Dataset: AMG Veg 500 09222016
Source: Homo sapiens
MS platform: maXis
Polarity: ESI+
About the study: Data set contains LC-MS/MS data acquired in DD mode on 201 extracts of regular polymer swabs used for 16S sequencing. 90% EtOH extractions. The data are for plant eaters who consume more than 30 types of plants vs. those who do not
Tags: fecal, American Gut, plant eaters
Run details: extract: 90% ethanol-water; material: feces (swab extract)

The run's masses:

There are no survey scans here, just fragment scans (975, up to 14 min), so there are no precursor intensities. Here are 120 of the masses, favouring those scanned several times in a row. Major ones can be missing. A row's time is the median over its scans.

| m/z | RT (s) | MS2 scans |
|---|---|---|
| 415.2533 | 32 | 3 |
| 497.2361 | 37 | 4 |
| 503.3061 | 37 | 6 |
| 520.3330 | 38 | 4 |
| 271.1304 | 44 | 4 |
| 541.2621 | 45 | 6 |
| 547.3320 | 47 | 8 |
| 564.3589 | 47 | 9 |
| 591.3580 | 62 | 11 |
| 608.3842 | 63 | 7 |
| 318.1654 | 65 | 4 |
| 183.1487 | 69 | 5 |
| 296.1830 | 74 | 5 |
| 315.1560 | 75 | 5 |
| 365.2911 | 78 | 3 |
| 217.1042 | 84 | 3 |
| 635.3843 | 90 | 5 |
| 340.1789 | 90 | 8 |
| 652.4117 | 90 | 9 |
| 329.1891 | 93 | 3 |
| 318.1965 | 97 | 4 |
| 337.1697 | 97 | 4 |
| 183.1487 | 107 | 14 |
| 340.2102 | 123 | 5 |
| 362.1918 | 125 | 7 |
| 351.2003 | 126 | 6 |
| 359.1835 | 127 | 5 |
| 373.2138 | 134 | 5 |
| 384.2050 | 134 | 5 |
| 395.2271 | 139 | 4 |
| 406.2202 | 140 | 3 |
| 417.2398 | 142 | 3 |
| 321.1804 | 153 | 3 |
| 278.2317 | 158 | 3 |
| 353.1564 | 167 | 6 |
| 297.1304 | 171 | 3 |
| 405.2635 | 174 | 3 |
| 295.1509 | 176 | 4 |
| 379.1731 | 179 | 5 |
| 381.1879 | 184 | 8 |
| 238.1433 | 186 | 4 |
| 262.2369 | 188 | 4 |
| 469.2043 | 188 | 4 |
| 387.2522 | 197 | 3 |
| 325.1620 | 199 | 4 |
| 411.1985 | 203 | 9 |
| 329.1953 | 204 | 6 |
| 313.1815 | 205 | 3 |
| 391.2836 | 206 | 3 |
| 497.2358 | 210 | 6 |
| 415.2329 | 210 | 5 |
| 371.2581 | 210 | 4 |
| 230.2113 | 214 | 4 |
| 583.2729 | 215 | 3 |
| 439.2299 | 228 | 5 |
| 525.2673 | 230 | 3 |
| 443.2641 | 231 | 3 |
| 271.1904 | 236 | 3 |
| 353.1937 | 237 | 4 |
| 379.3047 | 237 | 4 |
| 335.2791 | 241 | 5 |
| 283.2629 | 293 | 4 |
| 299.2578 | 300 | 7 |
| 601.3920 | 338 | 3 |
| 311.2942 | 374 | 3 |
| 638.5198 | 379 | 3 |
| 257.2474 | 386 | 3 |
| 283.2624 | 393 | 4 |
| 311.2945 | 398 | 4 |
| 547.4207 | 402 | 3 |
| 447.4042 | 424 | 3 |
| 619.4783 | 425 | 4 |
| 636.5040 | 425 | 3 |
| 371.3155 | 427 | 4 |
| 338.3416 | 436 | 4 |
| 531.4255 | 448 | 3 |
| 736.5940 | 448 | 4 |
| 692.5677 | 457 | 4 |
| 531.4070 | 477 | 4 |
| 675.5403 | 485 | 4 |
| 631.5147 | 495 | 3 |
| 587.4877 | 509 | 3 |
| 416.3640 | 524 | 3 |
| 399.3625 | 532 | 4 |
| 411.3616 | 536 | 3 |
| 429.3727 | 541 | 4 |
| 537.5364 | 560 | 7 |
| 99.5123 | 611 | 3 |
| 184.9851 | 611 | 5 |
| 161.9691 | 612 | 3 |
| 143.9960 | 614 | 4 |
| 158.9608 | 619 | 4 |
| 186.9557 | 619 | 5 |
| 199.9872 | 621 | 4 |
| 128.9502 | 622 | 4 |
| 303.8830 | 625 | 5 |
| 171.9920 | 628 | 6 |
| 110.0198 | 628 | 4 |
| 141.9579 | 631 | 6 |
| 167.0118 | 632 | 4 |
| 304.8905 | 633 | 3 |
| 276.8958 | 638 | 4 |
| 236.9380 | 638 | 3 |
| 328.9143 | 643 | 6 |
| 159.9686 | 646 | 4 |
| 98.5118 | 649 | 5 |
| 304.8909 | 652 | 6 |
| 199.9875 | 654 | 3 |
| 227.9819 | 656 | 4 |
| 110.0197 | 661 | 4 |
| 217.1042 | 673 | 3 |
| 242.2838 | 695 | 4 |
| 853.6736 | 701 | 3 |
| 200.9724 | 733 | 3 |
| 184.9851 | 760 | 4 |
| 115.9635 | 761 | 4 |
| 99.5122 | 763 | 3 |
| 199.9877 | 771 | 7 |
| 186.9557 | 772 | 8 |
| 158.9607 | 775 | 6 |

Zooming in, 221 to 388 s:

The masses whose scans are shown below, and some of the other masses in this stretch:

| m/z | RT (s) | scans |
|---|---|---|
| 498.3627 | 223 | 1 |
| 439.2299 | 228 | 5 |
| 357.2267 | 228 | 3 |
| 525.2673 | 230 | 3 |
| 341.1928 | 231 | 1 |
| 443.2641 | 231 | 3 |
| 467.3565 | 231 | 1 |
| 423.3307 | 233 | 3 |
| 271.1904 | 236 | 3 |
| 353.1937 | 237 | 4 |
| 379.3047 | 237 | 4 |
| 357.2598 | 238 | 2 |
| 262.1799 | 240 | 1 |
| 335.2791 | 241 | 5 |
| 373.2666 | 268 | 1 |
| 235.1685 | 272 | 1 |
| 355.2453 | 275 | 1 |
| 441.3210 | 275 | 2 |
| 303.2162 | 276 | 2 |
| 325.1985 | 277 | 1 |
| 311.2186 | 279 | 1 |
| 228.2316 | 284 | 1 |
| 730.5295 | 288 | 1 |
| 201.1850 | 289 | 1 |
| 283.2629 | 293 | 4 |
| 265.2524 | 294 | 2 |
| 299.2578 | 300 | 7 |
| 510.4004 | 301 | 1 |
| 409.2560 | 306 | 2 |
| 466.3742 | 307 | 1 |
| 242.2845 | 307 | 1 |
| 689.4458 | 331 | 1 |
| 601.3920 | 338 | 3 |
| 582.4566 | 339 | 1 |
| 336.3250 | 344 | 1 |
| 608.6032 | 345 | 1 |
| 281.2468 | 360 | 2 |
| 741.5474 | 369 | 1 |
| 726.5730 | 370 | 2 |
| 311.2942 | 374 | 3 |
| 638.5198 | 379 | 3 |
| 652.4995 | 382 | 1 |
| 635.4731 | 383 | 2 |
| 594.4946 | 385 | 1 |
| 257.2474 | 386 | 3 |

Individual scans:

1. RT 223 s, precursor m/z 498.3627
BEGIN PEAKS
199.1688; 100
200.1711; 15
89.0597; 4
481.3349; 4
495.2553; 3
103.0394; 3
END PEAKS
Peaks explained: 199.1688 C12H23O2+, 89.0597 C4H9O2+. Likely CCCCCCCCCC(=O)OCCOCCOCCOCCOCCOCCOCCO (C24H48O9, [M+NH4]+).
Chance of each structure for C24H48O9 [M+NH4]+:
CCCCCCCCCC(=O)OCCOCCOCCOCCOCCOCCOCCO, p=71%
other, p=29%

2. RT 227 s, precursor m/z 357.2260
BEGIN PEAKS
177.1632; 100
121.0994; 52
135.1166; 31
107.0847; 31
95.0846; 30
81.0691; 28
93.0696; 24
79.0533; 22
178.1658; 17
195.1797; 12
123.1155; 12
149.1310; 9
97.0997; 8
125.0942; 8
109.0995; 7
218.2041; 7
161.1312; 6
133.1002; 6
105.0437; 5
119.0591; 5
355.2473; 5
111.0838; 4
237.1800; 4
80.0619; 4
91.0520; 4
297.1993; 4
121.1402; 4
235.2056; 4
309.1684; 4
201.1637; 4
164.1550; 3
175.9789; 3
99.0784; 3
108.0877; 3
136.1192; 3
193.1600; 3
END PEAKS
Fragments: 177.1632 C13H21+, 135.1166 C10H15+, 107.0847 C8H11+, 95.0846 C7H11+, 93.0696 C7H9+, 81.0691 C6H9+. C19H33O6+; most likely C19H32O6 as [M+H]+. No structure assigned.

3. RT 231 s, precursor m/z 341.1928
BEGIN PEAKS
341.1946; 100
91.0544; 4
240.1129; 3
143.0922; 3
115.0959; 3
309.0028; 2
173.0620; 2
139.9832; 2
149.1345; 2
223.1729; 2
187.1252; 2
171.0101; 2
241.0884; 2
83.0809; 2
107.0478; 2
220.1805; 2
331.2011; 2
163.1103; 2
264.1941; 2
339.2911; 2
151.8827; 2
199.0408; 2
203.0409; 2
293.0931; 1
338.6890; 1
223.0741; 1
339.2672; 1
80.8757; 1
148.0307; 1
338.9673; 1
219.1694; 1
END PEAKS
Fragments with one fitting formula: 143.0922 C5H11N4O+, 91.0544 C7H7+. Often a marker: 91.0544 (benzyl or tropylium); isomers are possible.

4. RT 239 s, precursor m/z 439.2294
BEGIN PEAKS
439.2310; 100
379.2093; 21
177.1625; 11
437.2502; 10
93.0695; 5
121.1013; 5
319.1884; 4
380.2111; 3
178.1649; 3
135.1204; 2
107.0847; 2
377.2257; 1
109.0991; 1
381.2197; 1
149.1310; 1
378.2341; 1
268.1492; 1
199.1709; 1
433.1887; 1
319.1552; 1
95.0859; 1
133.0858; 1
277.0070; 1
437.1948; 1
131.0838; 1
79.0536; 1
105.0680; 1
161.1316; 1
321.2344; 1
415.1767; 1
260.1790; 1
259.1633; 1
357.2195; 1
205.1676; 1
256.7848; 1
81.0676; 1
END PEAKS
Fragment formulas: 177.1625 C13H21+, 121.1013 C9H13+, 107.0847 C8H11+, 93.0695 C7H9+. C21H36NaO8+; most likely C21H36O8 as [M+Na]+. No structure assigned.

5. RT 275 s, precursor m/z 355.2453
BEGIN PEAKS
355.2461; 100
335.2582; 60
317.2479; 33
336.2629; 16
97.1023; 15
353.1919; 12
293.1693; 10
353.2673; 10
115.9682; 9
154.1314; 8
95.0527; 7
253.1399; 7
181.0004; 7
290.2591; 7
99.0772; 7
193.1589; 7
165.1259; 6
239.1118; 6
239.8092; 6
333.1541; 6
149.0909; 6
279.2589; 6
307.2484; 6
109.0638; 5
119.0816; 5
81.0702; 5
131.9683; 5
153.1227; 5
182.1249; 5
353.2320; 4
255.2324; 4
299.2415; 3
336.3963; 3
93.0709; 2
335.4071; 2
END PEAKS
Fragments with one fitting formula: 149.0909 C5H13N2O3+, 81.0702 C6H9+.

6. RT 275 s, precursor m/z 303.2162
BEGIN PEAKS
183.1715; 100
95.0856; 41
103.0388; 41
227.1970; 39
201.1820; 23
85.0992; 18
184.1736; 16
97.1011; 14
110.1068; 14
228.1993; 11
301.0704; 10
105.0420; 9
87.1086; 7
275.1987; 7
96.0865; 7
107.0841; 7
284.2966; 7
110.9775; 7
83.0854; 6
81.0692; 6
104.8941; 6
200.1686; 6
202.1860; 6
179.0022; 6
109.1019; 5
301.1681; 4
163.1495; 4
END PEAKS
The ion is C16H31O5+. A better scan would help confirm this. Much of the strong signal is not assigned to this ion.

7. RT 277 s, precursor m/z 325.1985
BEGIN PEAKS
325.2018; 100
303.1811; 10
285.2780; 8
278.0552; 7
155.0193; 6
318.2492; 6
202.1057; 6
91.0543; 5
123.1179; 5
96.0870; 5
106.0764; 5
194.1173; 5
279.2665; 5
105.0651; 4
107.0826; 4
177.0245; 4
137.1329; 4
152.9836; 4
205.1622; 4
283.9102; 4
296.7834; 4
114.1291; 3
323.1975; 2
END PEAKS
Fragments with one fitting formula: 105.0651 C3H9N2O2+, 91.0543 C7H7+. Often a marker: 91.0543 (benzyl or tropylium); isomers are possible.

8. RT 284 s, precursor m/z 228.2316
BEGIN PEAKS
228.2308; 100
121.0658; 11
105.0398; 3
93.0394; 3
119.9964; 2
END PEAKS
Ion formula probably C14H30NO+.

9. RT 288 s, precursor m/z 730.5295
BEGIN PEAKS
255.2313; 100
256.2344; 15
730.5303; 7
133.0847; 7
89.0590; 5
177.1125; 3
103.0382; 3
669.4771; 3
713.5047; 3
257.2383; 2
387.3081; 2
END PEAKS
Likely CCCCCCCCCCCCCC(=O)OCCOCCOCCOCCOCCOCCOCCOCCOCCOCCOCCO or a close isomer (C36H72O13, [M+NH4]+).

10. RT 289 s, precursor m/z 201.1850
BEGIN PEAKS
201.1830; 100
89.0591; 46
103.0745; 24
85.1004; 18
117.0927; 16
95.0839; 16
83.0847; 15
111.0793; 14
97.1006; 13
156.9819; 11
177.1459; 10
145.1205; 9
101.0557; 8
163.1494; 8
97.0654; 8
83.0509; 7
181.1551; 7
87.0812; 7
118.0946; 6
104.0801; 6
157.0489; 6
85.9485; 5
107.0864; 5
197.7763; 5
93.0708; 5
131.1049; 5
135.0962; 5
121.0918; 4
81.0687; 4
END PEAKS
Fragments: 103.0745 C5H11O2+, 85.1004 C6H13+, 83.0847 C6H11+. The ion is C12H25O2+.

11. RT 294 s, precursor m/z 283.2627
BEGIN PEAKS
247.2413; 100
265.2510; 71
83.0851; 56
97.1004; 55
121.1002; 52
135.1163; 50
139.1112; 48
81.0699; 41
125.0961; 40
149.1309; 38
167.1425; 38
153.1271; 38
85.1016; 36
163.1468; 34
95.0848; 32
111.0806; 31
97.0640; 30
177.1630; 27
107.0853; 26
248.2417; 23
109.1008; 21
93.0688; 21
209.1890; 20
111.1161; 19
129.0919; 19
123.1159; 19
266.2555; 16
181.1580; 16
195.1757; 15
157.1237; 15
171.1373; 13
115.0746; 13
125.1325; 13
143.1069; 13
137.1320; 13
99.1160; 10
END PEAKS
Fragment formulas: 265.2510 C18H33O+, 247.2413 C18H31+, 83.0851 C6H11+. The ion is C18H35O2+.

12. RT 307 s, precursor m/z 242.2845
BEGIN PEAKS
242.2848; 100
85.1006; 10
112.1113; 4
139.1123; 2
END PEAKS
The ion is C16H36N+.

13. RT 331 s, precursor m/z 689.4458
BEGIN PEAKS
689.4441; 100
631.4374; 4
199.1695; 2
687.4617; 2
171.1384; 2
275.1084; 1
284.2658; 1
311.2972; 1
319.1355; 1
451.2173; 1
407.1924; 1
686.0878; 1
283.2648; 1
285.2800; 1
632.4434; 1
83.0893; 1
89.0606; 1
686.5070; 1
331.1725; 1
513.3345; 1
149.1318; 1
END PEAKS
The ion is C34H66NaO12+. A better scan would help confirm this.

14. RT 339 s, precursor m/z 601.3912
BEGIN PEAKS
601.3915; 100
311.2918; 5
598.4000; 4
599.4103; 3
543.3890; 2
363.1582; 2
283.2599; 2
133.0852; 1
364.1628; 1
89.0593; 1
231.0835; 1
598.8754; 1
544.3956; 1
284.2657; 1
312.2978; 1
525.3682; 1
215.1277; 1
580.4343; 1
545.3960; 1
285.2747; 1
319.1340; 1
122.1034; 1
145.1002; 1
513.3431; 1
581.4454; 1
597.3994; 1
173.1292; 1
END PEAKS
The ion is C30H58NaO10+. A better scan would help confirm this.

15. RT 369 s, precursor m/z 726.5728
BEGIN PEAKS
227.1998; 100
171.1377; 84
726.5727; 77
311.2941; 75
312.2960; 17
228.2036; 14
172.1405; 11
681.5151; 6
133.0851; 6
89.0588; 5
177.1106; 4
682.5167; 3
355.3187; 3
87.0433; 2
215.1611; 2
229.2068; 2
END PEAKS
Fragment formulas: 227.1998 C14H27O2+, 171.1377 C10H19O2+. C38H80NO11+; most likely C38H76O11 as [M+NH4]+. No structure assigned.
Chance of each structure for C38H76O11 [M+NH4]+:
CCCCCCCCCCCCCCCCCC(=O)OCCOCCOCCOCCOCCOCCOCCOCCOCCOCC, p=49%
CCCCCCCCCCCCOCCOCCOCCOCCOCCOCCOCCOCCOCCOC(=O)CCCCCCC, p=10%
CCCCCCCCC=CCCCCCCCCOCCOCCOCCOCCOCCOCCOCCOCCOCCOCCO, p=9%
CCCCCCCCCCCC(=O)OCCOCCOCCOCCOCCOCCOCCOCCOCCOCCCCCCCC, p=3%
other, p=29%

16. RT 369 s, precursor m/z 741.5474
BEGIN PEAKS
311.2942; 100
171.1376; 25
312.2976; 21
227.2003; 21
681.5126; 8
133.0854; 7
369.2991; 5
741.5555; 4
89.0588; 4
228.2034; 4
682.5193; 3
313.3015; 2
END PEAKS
Fragments with one fitting formula: 171.1376 C10H19O2+, 133.0854 C6H13O3+.

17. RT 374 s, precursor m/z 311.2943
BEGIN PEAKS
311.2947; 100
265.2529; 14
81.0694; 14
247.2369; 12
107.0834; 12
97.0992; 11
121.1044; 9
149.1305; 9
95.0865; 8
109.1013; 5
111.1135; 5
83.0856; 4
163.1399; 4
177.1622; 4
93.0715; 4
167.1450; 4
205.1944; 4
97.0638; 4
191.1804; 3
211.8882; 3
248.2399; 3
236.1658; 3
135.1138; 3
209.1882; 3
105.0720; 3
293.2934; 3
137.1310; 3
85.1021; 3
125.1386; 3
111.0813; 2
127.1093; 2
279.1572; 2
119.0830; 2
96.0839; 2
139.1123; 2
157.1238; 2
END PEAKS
Fragments: 265.2529 C18H33O+, 109.1013 C8H13+, 83.0856 C6H11+, 81.0694 C6H9+. The ion is C20H39O2+. May be an in-source fragment.

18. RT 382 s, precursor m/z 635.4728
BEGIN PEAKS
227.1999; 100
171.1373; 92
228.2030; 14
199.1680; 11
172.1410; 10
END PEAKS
Assigned ions: 227.1999 C14H27O2+, 199.1680 C12H23O2+, 171.1373 C10H19O2+. Tentatively CCCCCCCCCCCC(=O)OCCOCCOCCOCCOCCOCCOCCOC(=O)CCCCCCC or a related isomer (C34H66O10, [M+H]+).

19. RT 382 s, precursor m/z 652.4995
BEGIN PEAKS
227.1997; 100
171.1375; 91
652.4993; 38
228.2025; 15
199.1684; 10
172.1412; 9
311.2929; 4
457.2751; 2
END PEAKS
Comes out with scan 18, and together they fit one molecule, C34H66O10, as [M+H]+ there and [M+NH4]+ here. Fragment formulas: 227.1997 C14H27O2+, 199.1684 C12H23O2+, 171.1375 C10H19O2+. Tentatively CCCCCCCCCCCC(=O)OCCOCCOCCOCCOCCOCCOCCOC(=O)CCCCCCC or a related isomer (C34H66O10, [M+NH4]+).

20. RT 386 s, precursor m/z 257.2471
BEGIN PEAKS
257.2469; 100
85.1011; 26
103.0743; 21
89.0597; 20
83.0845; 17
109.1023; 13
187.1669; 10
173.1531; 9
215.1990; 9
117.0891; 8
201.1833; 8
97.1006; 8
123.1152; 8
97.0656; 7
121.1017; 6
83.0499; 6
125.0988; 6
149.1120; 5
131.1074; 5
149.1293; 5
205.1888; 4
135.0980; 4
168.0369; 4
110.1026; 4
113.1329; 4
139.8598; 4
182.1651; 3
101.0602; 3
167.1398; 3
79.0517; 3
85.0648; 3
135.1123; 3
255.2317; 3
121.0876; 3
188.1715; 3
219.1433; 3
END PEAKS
Fragment formulas: 215.1990 C13H27O2+, 201.1833 C12H25O2+, 173.1531 C10H21O2+, 103.0743 C5H11O2+, 85.1011 C6H13+, 83.0845 C6H11+. The ion is C16H33O2+.
Chance of each structure for C16H32O2 [M+H]+:
Methyl pentadecanoate, CCCCCCCCCCCCCCC(=O)OC, p=25%
Tetradecyl acetate, CCCCCCCCCCCCCCOC(C)=O, p=8%
Palmitic acid, CCCCCCCCCCCCCCCC(=O)O, p=3%
other, p=64%

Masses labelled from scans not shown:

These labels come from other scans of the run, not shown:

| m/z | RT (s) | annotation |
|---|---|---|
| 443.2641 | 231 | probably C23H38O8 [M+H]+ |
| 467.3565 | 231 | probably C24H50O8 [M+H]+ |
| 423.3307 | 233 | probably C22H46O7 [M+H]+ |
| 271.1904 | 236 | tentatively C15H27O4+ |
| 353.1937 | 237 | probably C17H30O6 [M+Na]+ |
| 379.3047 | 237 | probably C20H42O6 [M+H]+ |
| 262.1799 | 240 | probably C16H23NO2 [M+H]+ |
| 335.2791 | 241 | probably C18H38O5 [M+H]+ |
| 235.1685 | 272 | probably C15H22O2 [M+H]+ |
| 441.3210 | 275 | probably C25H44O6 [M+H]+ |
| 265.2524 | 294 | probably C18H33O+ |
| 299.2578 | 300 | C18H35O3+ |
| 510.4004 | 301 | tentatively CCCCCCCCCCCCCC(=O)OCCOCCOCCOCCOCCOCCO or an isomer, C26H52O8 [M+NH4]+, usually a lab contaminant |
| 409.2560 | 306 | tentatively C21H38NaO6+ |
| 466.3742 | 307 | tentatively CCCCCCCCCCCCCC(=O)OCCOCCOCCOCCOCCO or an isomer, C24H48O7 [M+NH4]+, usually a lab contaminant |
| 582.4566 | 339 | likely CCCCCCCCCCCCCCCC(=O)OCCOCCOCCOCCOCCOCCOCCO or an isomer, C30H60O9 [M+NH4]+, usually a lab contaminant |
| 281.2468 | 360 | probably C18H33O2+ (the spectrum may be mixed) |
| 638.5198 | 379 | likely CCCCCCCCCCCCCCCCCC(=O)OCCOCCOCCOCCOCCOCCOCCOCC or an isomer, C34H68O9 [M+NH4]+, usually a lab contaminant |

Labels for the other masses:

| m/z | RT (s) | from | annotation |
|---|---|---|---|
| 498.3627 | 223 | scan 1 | likely CCCCCCCCCC(=O)OCCOCCOCCOCCOCCOCCOCCO, C24H48O9 [M+NH4]+, usually a lab contaminant |
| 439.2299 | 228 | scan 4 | probably C21H36O8 [M+Na]+ |
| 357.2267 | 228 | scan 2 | probably C19H32O6 [M+H]+ |
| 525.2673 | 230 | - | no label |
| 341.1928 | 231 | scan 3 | no label |
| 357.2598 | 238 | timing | probably [M+Na]+ of the molecule that gives 335.2791 (C18H38O5) |
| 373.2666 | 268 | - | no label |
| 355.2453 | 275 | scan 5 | no label |
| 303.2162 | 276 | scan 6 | probably C16H31O5+ (the spectrum may be mixed) |
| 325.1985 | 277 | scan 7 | no label |
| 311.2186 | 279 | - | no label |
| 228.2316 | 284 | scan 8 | tentatively C14H30NO+ |
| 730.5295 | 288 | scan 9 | likely CCCCCCCCCCCCCC(=O)OCCOCCOCCOCCOCCOCCOCCOCCOCCOCCOCCO or an isomer, C36H72O13 [M+NH4]+, usually a lab contaminant |
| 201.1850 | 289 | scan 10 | probably C12H25O2+ |
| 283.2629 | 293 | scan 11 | C18H35O2+ |
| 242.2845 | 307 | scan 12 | C16H36N+ |
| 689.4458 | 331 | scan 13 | probably C34H66NaO12+ |
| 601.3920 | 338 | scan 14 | probably C30H58NaO10+ |
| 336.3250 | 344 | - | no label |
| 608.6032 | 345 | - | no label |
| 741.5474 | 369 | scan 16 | no label |
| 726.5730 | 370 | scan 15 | probably C38H76O11 [M+NH4]+ |
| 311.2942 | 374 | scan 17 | probably C20H39O2+ |
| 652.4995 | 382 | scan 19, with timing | probably [M+NH4]+ of the molecule that gives 635.4731 (C34H66O10), usually a lab contaminant |
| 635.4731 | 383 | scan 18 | tentatively CCCCCCCCCCCC(=O)OCCOCCOCCOCCOCCOCCOCCOC(=O)CCCCCCC or an isomer, C34H66O10 [M+H]+, usually a lab contaminant |
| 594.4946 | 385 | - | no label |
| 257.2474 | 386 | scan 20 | C16H33O2+ |

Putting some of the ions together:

- At 241 s, 2 masses probably come from one molecule, C18H38O5: 335.2791 [M+H]+ and 357.2598 [M+Na]+.
- At 383 s, 2 masses probably come from one molecule, tentatively CCCCCCCCCCCC(=O)OCCOCCOCCOCCOCCOCCOCCOC(=O)CCCCCCC or an isomer (C34H66O10), usually a lab contaminant: 635.4731 [M+H]+ and 652.4995 [M+NH4]+.